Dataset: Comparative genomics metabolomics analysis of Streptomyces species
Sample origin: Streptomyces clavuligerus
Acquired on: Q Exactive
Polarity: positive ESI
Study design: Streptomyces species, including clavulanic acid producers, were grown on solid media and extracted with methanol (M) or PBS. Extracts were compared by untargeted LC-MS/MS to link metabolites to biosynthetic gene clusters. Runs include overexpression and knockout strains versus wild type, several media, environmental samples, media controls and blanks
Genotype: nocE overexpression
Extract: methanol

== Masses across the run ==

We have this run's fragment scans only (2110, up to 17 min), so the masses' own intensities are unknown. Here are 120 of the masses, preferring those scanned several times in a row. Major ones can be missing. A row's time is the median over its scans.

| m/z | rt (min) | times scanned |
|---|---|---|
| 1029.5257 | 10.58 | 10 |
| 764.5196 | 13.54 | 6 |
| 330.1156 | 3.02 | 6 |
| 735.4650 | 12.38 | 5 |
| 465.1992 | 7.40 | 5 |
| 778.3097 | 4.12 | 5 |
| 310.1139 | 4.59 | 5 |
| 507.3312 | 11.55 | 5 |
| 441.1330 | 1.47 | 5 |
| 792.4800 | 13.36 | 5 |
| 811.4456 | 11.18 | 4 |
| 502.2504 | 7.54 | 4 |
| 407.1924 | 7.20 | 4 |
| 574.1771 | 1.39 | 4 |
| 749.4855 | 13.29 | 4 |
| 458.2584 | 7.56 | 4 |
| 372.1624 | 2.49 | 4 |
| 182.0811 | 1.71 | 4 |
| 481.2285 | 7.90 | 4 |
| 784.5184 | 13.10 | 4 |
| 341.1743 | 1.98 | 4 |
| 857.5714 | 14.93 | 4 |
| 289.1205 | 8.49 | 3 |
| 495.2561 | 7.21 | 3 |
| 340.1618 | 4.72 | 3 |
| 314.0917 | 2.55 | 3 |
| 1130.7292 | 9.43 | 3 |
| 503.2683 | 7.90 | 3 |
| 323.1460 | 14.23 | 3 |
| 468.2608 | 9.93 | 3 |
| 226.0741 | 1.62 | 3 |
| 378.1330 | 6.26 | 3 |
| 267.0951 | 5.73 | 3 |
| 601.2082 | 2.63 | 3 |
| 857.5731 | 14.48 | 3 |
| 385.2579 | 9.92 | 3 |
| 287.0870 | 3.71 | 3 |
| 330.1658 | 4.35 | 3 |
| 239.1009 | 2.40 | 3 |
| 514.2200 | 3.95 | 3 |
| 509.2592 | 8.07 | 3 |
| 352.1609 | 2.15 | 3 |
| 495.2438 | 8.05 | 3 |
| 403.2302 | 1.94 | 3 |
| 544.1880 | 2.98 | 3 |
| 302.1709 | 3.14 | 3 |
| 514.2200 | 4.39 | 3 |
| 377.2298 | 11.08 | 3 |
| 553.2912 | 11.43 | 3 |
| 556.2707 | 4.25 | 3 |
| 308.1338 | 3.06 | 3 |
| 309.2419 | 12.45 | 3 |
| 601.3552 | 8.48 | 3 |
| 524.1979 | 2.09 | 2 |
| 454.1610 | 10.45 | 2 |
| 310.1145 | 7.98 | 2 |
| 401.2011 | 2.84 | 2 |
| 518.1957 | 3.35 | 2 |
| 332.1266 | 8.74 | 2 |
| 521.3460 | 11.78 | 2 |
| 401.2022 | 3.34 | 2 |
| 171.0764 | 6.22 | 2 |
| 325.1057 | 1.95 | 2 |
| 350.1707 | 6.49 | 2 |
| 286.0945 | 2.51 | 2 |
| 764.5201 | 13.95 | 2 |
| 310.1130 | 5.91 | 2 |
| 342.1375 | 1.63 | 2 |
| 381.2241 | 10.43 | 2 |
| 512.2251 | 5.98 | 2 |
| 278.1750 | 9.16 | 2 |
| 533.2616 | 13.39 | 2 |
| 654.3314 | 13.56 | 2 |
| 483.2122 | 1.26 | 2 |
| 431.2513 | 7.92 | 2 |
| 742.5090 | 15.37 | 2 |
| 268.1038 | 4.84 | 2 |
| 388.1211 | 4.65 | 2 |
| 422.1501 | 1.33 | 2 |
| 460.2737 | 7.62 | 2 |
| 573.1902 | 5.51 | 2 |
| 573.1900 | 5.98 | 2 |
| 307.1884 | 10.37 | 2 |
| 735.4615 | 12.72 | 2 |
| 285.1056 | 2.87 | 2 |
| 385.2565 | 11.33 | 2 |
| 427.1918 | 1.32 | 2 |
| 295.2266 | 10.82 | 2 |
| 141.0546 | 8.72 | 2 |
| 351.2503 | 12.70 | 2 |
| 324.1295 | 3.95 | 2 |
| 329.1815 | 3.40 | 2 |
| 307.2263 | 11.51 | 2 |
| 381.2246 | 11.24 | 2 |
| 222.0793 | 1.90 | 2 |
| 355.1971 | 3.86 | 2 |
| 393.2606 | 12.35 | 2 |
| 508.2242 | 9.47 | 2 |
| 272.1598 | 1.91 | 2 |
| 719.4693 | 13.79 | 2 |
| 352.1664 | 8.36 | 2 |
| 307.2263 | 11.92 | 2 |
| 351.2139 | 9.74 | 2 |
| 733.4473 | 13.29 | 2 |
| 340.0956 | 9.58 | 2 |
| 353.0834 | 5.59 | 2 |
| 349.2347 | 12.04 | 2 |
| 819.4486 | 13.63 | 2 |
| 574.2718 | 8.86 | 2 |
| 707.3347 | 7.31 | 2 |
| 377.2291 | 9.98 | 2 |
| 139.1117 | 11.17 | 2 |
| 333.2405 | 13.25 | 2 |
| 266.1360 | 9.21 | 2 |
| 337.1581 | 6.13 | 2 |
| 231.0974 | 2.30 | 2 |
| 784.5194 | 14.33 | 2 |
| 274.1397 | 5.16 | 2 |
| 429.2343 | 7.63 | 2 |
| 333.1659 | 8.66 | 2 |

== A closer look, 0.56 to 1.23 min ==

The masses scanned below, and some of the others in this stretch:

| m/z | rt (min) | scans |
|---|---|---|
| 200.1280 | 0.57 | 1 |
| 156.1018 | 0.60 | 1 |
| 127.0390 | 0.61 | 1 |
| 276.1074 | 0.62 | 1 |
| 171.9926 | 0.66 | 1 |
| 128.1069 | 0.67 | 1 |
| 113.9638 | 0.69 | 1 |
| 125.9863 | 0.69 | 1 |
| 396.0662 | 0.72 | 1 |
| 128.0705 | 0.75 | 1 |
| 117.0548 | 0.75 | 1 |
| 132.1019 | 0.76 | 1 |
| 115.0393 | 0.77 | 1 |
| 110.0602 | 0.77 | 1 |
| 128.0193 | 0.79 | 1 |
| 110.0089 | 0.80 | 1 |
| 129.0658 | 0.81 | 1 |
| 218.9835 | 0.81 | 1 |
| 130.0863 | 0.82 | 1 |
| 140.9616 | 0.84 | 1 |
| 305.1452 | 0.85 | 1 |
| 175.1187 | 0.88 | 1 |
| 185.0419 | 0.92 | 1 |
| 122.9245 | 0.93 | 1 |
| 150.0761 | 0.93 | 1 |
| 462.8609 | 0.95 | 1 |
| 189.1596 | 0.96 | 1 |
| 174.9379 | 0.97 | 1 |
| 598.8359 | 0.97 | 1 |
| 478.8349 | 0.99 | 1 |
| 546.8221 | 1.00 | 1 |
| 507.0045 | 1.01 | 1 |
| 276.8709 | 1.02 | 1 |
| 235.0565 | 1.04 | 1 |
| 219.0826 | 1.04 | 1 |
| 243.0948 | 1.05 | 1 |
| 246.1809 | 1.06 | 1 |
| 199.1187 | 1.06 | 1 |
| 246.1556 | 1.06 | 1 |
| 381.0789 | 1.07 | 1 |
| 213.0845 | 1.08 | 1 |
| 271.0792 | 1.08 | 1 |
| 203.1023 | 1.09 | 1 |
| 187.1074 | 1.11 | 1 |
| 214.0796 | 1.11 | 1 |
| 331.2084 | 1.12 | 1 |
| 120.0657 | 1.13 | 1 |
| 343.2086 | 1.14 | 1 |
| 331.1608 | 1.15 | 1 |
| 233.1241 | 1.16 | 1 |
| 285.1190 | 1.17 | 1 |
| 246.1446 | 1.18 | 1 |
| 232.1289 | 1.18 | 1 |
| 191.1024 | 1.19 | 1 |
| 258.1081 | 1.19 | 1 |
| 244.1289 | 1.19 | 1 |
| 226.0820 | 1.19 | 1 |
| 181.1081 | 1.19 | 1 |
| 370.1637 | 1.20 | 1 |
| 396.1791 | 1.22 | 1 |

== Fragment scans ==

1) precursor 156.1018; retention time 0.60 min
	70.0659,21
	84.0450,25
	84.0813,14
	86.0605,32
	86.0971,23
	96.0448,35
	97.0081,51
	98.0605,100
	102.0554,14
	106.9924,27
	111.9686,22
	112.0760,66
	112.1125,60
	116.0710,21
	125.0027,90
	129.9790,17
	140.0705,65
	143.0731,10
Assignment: Composition C8H14NO2+; not identified further.
Peak formulas, by exact mass: 70.0659: C4H8N+ (loss of C4H6O2); 84.0450: C4H6NO+ (loss of C4H8O); 84.0813: C5H10N+ (loss of C3H4O2); 86.0605: C4H8NO+ (loss of C4H6O); 86.0971: C5H12N+ (loss of C3H2O2); 96.0448: C5H6NO+ (loss of C3H8O); 98.0605: C5H8NO+ (loss of C3H6O); 102.0554: C4H8NO2+ (loss of C4H6); 112.0760: C6H10NO+ (loss of C2H4O); 112.1125: C7H14N+ (loss of CO2); 116.0710: C5H10NO2+ (loss of C3H4); 140.0705: C7H10NO2+ (loss of CH4)

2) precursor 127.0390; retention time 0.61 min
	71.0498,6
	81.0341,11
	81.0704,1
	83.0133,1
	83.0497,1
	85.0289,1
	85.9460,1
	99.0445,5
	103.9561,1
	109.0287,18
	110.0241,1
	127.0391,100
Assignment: Composition C6H7O3+; not identified further.
Peak formulas, by exact mass: 71.0498: C4H7O+ (loss of C2O2); 81.0341: C5H5O+ (loss of CH2O2); 83.0133: C4H3O2+ (loss of C2H4O); 83.0497: C5H7O+ (loss of CO2); 85.0289: C4H5O2+ (loss of C2H2O); 99.0445: C5H7O2+ (loss of CO); 109.0287: C6H5O2+ (loss of H2O); 127.0391: precursor

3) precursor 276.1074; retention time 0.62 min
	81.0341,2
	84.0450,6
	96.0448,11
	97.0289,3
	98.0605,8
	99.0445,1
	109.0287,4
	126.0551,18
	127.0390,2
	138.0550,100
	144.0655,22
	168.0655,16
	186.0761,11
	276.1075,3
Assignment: Composition C11H18NO7+; not identified further.
Peak formulas, by exact mass: 84.0450: C4H6NO+; 96.0448: C5H6NO+; 98.0605: C5H8NO+; 126.0551: C6H8NO2+; 138.0550: C7H8NO2+; 144.0655: C6H10NO3+; 168.0655: C8H10NO3+; 186.0761: C8H12NO4+ (loss of C3H6O3); 276.1075: precursor

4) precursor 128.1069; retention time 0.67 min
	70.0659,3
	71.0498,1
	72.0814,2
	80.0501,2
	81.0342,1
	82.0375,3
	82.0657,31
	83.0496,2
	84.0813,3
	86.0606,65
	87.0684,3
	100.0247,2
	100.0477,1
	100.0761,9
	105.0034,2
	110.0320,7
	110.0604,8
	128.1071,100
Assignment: Composition C7H14NO+; not identified further.
Peak formulas, by exact mass: 70.0659: C4H8N+ (loss of C3H6O); 82.0657: C5H8N+ (loss of C2H6O); 84.0813: C5H10N+ (loss of C2H4O); 86.0606: C4H8NO+ (loss of C3H6); 100.0761: C5H10NO+ (loss of C2H4); 128.1071: precursor

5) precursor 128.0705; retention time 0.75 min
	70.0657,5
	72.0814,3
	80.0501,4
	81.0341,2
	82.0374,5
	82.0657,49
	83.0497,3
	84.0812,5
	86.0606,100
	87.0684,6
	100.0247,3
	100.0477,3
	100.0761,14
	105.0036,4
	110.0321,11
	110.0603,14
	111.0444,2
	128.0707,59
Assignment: Composition C6H10NO2+; not identified further.
Peak formulas, by exact mass: 70.0657: C4H8N+ (loss of C2H2O2); 80.0501: C5H6N+ (loss of CH4O2); 82.0657: C5H8N+ (loss of CH2O2); 84.0812: C5H10N+ (loss of CO2); 86.0606: C4H8NO+ (loss of C2H2O); 100.0761: C5H10NO+ (loss of CO); 110.0603: C6H8NO+ (loss of H2O); 128.0707: precursor

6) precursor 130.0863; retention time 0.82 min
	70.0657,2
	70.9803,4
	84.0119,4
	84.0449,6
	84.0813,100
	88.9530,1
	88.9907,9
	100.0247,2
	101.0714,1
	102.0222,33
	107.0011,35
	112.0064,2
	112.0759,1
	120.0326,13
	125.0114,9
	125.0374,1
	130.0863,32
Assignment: Likely formula C6H11NO2 ([M+H]+, ion C6H12NO2+).
Peak formulas, by exact mass: 84.0449: C4H6NO+ (loss of C2H6O); 84.0813: C5H10N+ (loss of CH2O2); 130.0863: precursor
Structure candidates for C6H11NO2 [M+H]+, most likely first: 12% Pipecolic acid, O=C(O)C1CCCCN1; 5% cycloleucine, NC1(C(=O)O)CCCC1; 3% 2-iminohexanoic acid, CCCCC(=N)C(=O)O; 80% none of these

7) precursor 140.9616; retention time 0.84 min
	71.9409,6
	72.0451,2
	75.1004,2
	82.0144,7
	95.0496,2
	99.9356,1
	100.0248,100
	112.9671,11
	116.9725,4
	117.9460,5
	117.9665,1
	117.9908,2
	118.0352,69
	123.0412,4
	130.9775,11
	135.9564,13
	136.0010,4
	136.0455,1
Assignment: Likely inorganic or metal-containing ion.

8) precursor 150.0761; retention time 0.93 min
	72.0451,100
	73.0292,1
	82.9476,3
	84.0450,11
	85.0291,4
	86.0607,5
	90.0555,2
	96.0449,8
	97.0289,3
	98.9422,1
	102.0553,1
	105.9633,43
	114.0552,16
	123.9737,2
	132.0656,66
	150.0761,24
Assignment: Likely formula C5H11NO4 ([M+H]+, ion C5H12NO4+).
Peak formulas, by exact mass: 72.0451: C3H6NO+ (loss of C2H6O3); 84.0450: C4H6NO+; 86.0607: C4H8NO+ (loss of CH2O2 + H2O); 96.0449: C5H6NO+ (loss of 3 H2O); 114.0552: C5H8NO2+ (loss of 2 H2O); 132.0656: C5H10NO3+ (loss of H2O); 150.0761: precursor
Structure candidates for C5H11NO4 [M+H]+, most likely first: 16% 3-amino-5-(hydroxymethyl)oxolane-2,4-diol, NC1C(O)OC(CO)C1O; 10% 4-amino-4-deoxy-arabinopyranose, NC1COC(O)C(O)C1O; 10% 3-amino-2,4,5-trihydroxypentanal, NC(C(O)C=O)C(O)CO; 6% 2-amino-3,4,5-trihydroxypentanal, NC(C=O)C(O)C(O)CO; 4% 5-iminopentane-1,2,3,4-tetrol, N=CC(O)C(O)C(O)CO; 54% none of these

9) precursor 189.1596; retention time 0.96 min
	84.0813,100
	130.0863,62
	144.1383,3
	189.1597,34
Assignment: Composition C9H21N2O2+; not identified further. Likely class: Carboxylic acids and derivatives.
Peak formulas, by exact mass: 84.0813: C5H10N+; 130.0863: C6H12NO2+ (loss of C3H9N); 189.1597: precursor

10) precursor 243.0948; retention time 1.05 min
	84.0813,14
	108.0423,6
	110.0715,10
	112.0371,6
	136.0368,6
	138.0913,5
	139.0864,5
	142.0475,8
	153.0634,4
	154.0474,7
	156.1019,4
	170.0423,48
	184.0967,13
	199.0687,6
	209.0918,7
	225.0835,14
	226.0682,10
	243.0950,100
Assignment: Likely formula C8H16N2O5 ([M+Na]+, ion C8H16N2NaO5+). Another ion of the same compound would help confirm this.
Peak formulas, by exact mass: 84.0813: C5H10N+; 108.0423: C4H7NNaO+; 112.0371: C3H7NNaO2+; 136.0368: C5H7NNaO2+; 139.0864: C7H11N2O+; 142.0475: C4H9NNaO3+; 153.0634: C5H10N2NaO2+ (loss of C3H6O3); 154.0474: C5H9NNaO3+ (loss of C3H7NO2); 156.1019: C8H14NO2+ (loss of H2NNaO3); 170.0423: C5H9NNaO4+ (loss of C3H7NO); 199.0687: C6H12N2NaO4+ (loss of C2H4O); 226.0682: C8H13NNaO5+ (loss of NH3); 243.0950: precursor

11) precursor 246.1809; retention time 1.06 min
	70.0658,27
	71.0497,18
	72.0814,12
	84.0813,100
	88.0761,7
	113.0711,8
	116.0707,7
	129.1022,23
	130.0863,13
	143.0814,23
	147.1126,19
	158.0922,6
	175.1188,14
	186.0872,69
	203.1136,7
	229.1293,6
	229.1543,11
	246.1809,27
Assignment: Likely formula C11H23N3O3 ([M+H]+, ion C11H24N3O3+).
Peak formulas, by exact mass: 70.0658: C4H8N+; 71.0497: C4H7O+; 72.0814: C4H10N+; 84.0813: C5H10N+; 88.0761: C4H10NO+; 113.0711: C5H9N2O+; 116.0707: C5H10NO2+; 129.1022: C6H13N2O+; 130.0863: C6H12NO2+; 143.0814: C6H11N2O2+; 147.1126: C6H15N2O2+ (loss of C5H9NO); 158.0922: C6H12N3O2+ (loss of C5H12O); 229.1543: C11H21N2O3+ (loss of NH3); 246.1809: precursor
Structure candidates for C11H23N3O3 [M+H]+, most likely first: 19% Lysylvaline, CC(C)C(NC(=O)C(N)CCCCN)C(=O)O; 81% none of these

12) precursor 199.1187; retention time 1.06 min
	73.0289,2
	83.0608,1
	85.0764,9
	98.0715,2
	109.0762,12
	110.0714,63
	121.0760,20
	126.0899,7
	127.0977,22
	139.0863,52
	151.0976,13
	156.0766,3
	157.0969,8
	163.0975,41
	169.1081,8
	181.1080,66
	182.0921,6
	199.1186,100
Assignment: Composition C8H15N4O2+; not identified further.
Peak formulas, by exact mass: 85.0764: C4H9N2+; 109.0762: C6H9N2+ (loss of C2H6N2O2); 110.0714: C5H8N3+ (loss of C3H7NO2); 121.0760: C7H9N2+ (loss of CH6N2O2); 127.0977: C5H11N4+ (loss of C3H4O2); 139.0863: C7H11N2O+ (loss of CH4N2O); 151.0976: C7H11N4+ (loss of CH4O2); 156.0766: C6H10N3O2+ (loss of C2H5N); 157.0969: C7H13N2O2+ (loss of CH2N2); 163.0975: C8H11N4+ (loss of 2 H2O); 169.1081: C7H13N4O+ (loss of CH2O); 181.1080: C8H13N4O+ (loss of H2O); 182.0921: C8H12N3O2+ (loss of NH3); 199.1186: precursor

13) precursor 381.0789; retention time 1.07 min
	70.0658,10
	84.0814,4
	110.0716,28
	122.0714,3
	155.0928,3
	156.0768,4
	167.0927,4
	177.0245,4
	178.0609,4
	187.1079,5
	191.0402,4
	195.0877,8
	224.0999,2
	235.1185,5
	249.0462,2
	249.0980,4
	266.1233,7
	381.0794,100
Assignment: Low-mass fragments fit 167.0927 C7H11N4O+, 156.0768 C6H10N3O2+, 155.0928 C6H11N4O+, 122.0714 C6H8N3+, 110.0716 C5H8N3+, 84.0814 C5H10N+, 70.0658 C4H8N+.

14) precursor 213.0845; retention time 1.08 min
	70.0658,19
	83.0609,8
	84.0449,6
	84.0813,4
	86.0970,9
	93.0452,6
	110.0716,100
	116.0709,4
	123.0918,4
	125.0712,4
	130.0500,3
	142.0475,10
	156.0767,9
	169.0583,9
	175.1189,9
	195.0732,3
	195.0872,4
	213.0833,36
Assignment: Tentative composition C7H14N2NaO4+. Another ion of the same compound would help confirm this.

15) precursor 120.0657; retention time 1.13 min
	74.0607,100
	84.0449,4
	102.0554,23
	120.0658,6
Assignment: Likely formula C4H9NO3 ([M+H]+, ion C4H10NO3+). Likely class: Carboxylic acids and derivatives.
Peak formulas, by exact mass: 74.0607: C3H8NO+ (loss of CH2O2); 84.0449: C4H6NO+ (loss of 2 H2O); 102.0554: C4H8NO2+ (loss of H2O); 120.0658: precursor
Structure candidates for C4H9NO3 [M+H]+, most likely first: 43% threonine, CC(O)C(N)C(=O)O; 57% none of these

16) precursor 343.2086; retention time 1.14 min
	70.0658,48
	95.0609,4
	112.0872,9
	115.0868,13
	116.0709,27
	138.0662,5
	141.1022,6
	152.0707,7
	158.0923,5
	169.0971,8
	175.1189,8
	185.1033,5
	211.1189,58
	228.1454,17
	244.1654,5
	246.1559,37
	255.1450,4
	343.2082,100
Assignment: Likely formula C14H26N6O4 ([M+H]+, ion C14H27N6O4+).
Peak formulas, by exact mass: 70.0658: C4H8N+; 95.0609: C5H7N2+; 112.0872: C5H10N3+; 115.0868: C5H11N2O+; 116.0709: C5H10NO2+; 138.0662: C6H8N3O+; 141.1022: C7H13N2O+; 152.0707: C8H10NO2+; 158.0923: C6H12N3O2+; 169.0971: C8H13N2O2+; 175.1189: C6H15N4O2+; 185.1033: C7H13N4O2+; 211.1189: C9H15N4O2+; 228.1454: C9H18N5O2+; 244.1654: C11H22N3O3+ (loss of C3H5N3O); 246.1559: C9H20N5O3+ (loss of C5H7NO); 255.1450: C11H19N4O3+ (loss of C3H8N2O); 343.2082: precursor
Structure candidates for C14H26N6O4 [M+H]+, most likely first: 44% Ala-Arg-Pro, CC(N)C(=O)NC(CCCN=C(N)N)C(=O)N1CCCC1C(=O)O; 56% none of these

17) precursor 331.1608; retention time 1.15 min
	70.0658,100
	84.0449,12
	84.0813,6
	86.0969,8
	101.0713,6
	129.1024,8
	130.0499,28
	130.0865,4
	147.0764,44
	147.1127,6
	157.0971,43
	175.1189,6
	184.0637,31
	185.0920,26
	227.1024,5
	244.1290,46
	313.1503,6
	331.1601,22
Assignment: Likely formula C13H22N4O6 ([M+H]+, ion C13H23N4O6+).
Peak formulas, by exact mass: 70.0658: C4H8N+; 84.0449: C4H6NO+; 84.0813: C5H10N+; 86.0969: C5H12N+; 101.0713: C4H9N2O+; 129.1024: C6H13N2O+; 130.0499: C5H8NO3+; 130.0865: C6H12NO2+; 147.0764: C5H11N2O3+; 147.1127: C6H15N2O2+; 157.0971: C7H13N2O2+; 175.1189: C6H15N4O2+; 184.0637: C11H8N2O+•; 185.0920: C8H13N2O3+; 227.1024: C10H15N2O4+; 244.1290: C10H18N3O4+ (loss of C3H5NO2); 331.1601: precursor
Structure candidates for C13H22N4O6 [M+H]+, most likely first: 49% Ser-Pro-Gln, NC(=O)CCC(NC(=O)C1CCCN1C(=O)C(N)CO)C(=O)O; 51% none of these

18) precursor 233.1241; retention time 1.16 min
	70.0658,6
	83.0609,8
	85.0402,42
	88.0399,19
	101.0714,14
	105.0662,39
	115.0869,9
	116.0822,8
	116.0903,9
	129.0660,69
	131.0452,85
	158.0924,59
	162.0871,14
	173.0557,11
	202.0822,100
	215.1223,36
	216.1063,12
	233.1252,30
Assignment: Tentative composition C8H17N4O4+.
Peak formulas, by exact mass: 70.0658: C4H8N+; 83.0609: C4H7N2+; 85.0402: C3H5N2O+; 88.0399: C3H6NO2+; 101.0714: C4H9N2O+; 105.0662: C3H9N2O2+; 115.0869: C5H11N2O+; 116.0822: C4H10N3O+; 129.0660: C5H9N2O2+; 131.0452: C4H7N2O3+; 158.0924: C6H12N3O2+ (loss of C2H5NO2); 162.0871: C5H12N3O3+ (loss of C3H5NO); 173.0557: C6H9N2O4+ (loss of C2H8N2); 202.0822: C7H12N3O4+ (loss of CH5N); 233.1252: precursor

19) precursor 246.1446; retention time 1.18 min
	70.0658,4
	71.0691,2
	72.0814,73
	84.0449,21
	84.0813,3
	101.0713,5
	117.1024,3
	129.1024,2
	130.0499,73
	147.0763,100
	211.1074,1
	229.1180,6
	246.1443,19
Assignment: [M+H]+ of C10H19N3O4; a weak lead is H-Val-Gln-OH, CC(C)C(N)C(=O)NC(CCC(N)=O)C(=O)O or something close to it. Likely class: Carboxylic acids and derivatives.
Peak formulas, by exact mass: 70.0658: C4H8N+; 72.0814: C4H10N+; 84.0449: C4H6NO+; 101.0713: C4H9N2O+; 130.0499: C5H8NO3+; 147.0763: C5H11N2O3+ (loss of C5H9NO); 229.1180: C10H17N2O4+ (loss of NH3); 246.1443: precursor

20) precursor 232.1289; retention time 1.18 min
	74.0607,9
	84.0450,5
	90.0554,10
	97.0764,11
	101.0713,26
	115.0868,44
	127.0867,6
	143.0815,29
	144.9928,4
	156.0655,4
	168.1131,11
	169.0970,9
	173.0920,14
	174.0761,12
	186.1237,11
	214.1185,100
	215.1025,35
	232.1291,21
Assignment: Likely formula C9H17N3O4 ([M+H]+, ion C9H18N3O4+). Likely class: Carboxylic acids and derivatives.
Peak formulas, by exact mass: 74.0607: C3H8NO+; 84.0450: C4H6NO+; 90.0554: C3H8NO2+; 97.0764: C5H9N2+; 101.0713: C4H9N2O+; 115.0868: C5H11N2O+; 127.0867: C6H11N2O+; 143.0815: C6H11N2O2+ (loss of C3H7NO2); 156.0655: C7H10NO3+ (loss of C2H8N2O); 168.1131: C8H14N3O+ (loss of CH2O2 + H2O); 169.0970: C8H13N2O2+ (loss of CH5NO2); 173.0920: C7H13N2O3+ (loss of C2H5NO); 174.0761: C7H12NO4+ (loss of C2H6N2); 186.1237: C8H16N3O2+ (loss of CH2O2); 214.1185: C9H16N3O3+ (loss of H2O); 215.1025: C9H15N2O4+ (loss of NH3); 232.1291: precursor

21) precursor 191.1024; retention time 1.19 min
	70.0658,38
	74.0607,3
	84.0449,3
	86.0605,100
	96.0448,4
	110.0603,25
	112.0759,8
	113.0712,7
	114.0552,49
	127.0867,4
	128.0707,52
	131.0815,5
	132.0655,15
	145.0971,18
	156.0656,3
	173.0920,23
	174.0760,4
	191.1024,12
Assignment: Composition C7H15N2O4+; not identified further. Likely class: Carboxylic acids and derivatives.
Peak formulas, by exact mass: 70.0658: C4H8N+; 86.0605: C4H8NO+; 110.0603: C6H8NO+; 112.0759: C6H10NO+ (loss of CH5NO3); 113.0712: C5H9N2O+ (loss of C2H6O3); 114.0552: C5H8NO2+ (loss of C2H7NO2); 128.0707: C6H10NO2+ (loss of CH5NO2); 131.0815: C5H11N2O2+ (loss of C2H4O2); 132.0655: C5H10NO3+ (loss of C2H5NO); 145.0971: C6H13N2O2+ (loss of CH2O2); 173.0920: C7H13N2O3+ (loss of H2O); 174.0760: C7H12NO4+ (loss of NH3); 191.1024: precursor

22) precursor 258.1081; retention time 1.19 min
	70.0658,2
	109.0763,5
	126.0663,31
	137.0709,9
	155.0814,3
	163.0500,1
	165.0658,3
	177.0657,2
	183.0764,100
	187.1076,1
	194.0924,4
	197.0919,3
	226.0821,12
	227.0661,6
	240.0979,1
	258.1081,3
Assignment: C10H16N3O5+ fits the precursor's mass; [M+H]+ of C10H15N3O5. Structure not assigned.
Peak formulas, by exact mass: 109.0763: C6H9N2+; 126.0663: C5H8N3O+; 137.0709: C7H9N2O+; 183.0764: C8H11N2O3+ (loss of C2H5NO2); 194.0924: C9H12N3O2+ (loss of CH2O2 + H2O); 226.0821: C9H12N3O4+ (loss of CH4O); 227.0661: C9H11N2O5+ (loss of CH5N); 258.1081: precursor

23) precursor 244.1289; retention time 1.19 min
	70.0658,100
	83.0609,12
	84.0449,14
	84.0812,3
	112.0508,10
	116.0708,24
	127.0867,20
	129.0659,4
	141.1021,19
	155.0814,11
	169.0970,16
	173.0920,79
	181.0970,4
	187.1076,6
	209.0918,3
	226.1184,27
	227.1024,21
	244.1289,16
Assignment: Composition C10H18N3O4+; not identified further.
Peak formulas, by exact mass: 70.0658: C4H8N+; 83.0609: C4H7N2+; 84.0449: C4H6NO+; 112.0508: C4H6N3O+; 116.0708: C5H10NO2+; 127.0867: C6H11N2O+; 141.1021: C7H13N2O+; 155.0814: C7H11N2O2+ (loss of C3H7NO2); 169.0970: C8H13N2O2+ (loss of C2H5NO2); 173.0920: C7H13N2O3+ (loss of C3H5NO); 187.1076: C8H15N2O3+ (loss of C2H3NO); 226.1184: C10H16N3O3+ (loss of H2O); 227.1024: C10H15N2O4+ (loss of NH3); 244.1289: precursor

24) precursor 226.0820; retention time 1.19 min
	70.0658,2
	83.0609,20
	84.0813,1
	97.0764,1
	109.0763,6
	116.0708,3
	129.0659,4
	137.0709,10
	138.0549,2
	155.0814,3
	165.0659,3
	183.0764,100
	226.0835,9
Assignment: Tentative composition C9H12N3O4+.
Peak formulas, by exact mass: 83.0609: C4H7N2+; 109.0763: C6H9N2+; 129.0659: C5H9N2O2+ (loss of C4H3NO2); 137.0709: C7H9N2O+ (loss of C2H3NO3); 183.0764: C8H11N2O3+ (loss of HNCO); 226.0835: precursor

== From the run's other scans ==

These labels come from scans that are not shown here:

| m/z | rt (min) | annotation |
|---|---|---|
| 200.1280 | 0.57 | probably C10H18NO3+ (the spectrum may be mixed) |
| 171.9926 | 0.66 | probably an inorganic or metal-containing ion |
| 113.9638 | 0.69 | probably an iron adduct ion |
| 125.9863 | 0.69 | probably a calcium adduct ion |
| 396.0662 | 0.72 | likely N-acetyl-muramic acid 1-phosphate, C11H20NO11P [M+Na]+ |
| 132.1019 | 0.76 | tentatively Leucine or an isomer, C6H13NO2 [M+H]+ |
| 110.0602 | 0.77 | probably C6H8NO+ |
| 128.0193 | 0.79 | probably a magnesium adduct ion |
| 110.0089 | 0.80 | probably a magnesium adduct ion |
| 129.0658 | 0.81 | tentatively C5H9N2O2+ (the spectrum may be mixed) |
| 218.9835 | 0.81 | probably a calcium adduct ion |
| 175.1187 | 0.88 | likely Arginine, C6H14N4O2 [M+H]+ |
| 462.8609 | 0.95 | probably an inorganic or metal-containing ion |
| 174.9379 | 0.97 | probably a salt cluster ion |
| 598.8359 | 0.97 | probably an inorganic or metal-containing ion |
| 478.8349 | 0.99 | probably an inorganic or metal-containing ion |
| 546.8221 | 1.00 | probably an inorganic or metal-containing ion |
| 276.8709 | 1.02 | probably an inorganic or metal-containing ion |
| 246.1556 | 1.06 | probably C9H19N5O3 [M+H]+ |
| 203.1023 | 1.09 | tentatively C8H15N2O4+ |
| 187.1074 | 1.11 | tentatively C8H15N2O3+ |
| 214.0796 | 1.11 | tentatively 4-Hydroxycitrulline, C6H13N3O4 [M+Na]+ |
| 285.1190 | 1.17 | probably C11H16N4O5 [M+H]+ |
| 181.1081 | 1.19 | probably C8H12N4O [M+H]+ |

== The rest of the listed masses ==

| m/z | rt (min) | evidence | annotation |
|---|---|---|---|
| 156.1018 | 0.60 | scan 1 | C8H14NO2+ |
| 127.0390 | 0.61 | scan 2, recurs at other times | C6H7O3+ (perhaps background, or a peak's tail) |
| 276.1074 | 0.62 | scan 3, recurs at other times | C11H18NO7+ (perhaps background, or a peak's tail) |
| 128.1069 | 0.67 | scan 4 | C7H14NO+ |
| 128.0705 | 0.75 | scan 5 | C6H10NO2+ |
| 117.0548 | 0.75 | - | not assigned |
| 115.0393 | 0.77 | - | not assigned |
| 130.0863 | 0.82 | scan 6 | probably C6H11NO2 [M+H]+ |
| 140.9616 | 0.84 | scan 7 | probably an inorganic or metal-containing ion |
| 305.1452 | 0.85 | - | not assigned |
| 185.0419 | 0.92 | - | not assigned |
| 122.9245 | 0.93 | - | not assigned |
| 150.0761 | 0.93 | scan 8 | probably C5H11NO4 [M+H]+ |
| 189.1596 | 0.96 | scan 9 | C9H21N2O2+ |
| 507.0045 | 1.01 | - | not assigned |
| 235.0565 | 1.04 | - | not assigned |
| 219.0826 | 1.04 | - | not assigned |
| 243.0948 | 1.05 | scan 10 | probably C8H16N2O5 [M+Na]+ |
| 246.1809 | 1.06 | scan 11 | probably C11H23N3O3 [M+H]+ |
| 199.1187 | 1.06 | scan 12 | C8H15N4O2+ |
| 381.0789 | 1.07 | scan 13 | not assigned |
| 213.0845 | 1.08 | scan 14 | tentatively C7H14N2NaO4+ |
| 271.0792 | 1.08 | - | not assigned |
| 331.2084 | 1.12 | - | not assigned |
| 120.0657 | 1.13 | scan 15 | probably C4H9NO3 [M+H]+ |
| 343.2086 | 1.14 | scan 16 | probably C14H26N6O4 [M+H]+ |
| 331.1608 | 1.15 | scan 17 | probably C13H22N4O6 [M+H]+ |
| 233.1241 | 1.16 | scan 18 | tentatively C8H17N4O4+ |
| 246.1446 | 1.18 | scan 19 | tentatively H-Val-Gln-OH or an isomer, C10H19N3O4 [M+H]+ |
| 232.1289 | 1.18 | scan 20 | probably C9H17N3O4 [M+H]+ |
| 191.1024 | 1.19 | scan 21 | C7H15N2O4+ |
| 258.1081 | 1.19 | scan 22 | probably C10H15N3O5 [M+H]+ |
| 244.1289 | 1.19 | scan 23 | C10H18N3O4+ |
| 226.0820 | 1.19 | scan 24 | tentatively C9H12N3O4+ |
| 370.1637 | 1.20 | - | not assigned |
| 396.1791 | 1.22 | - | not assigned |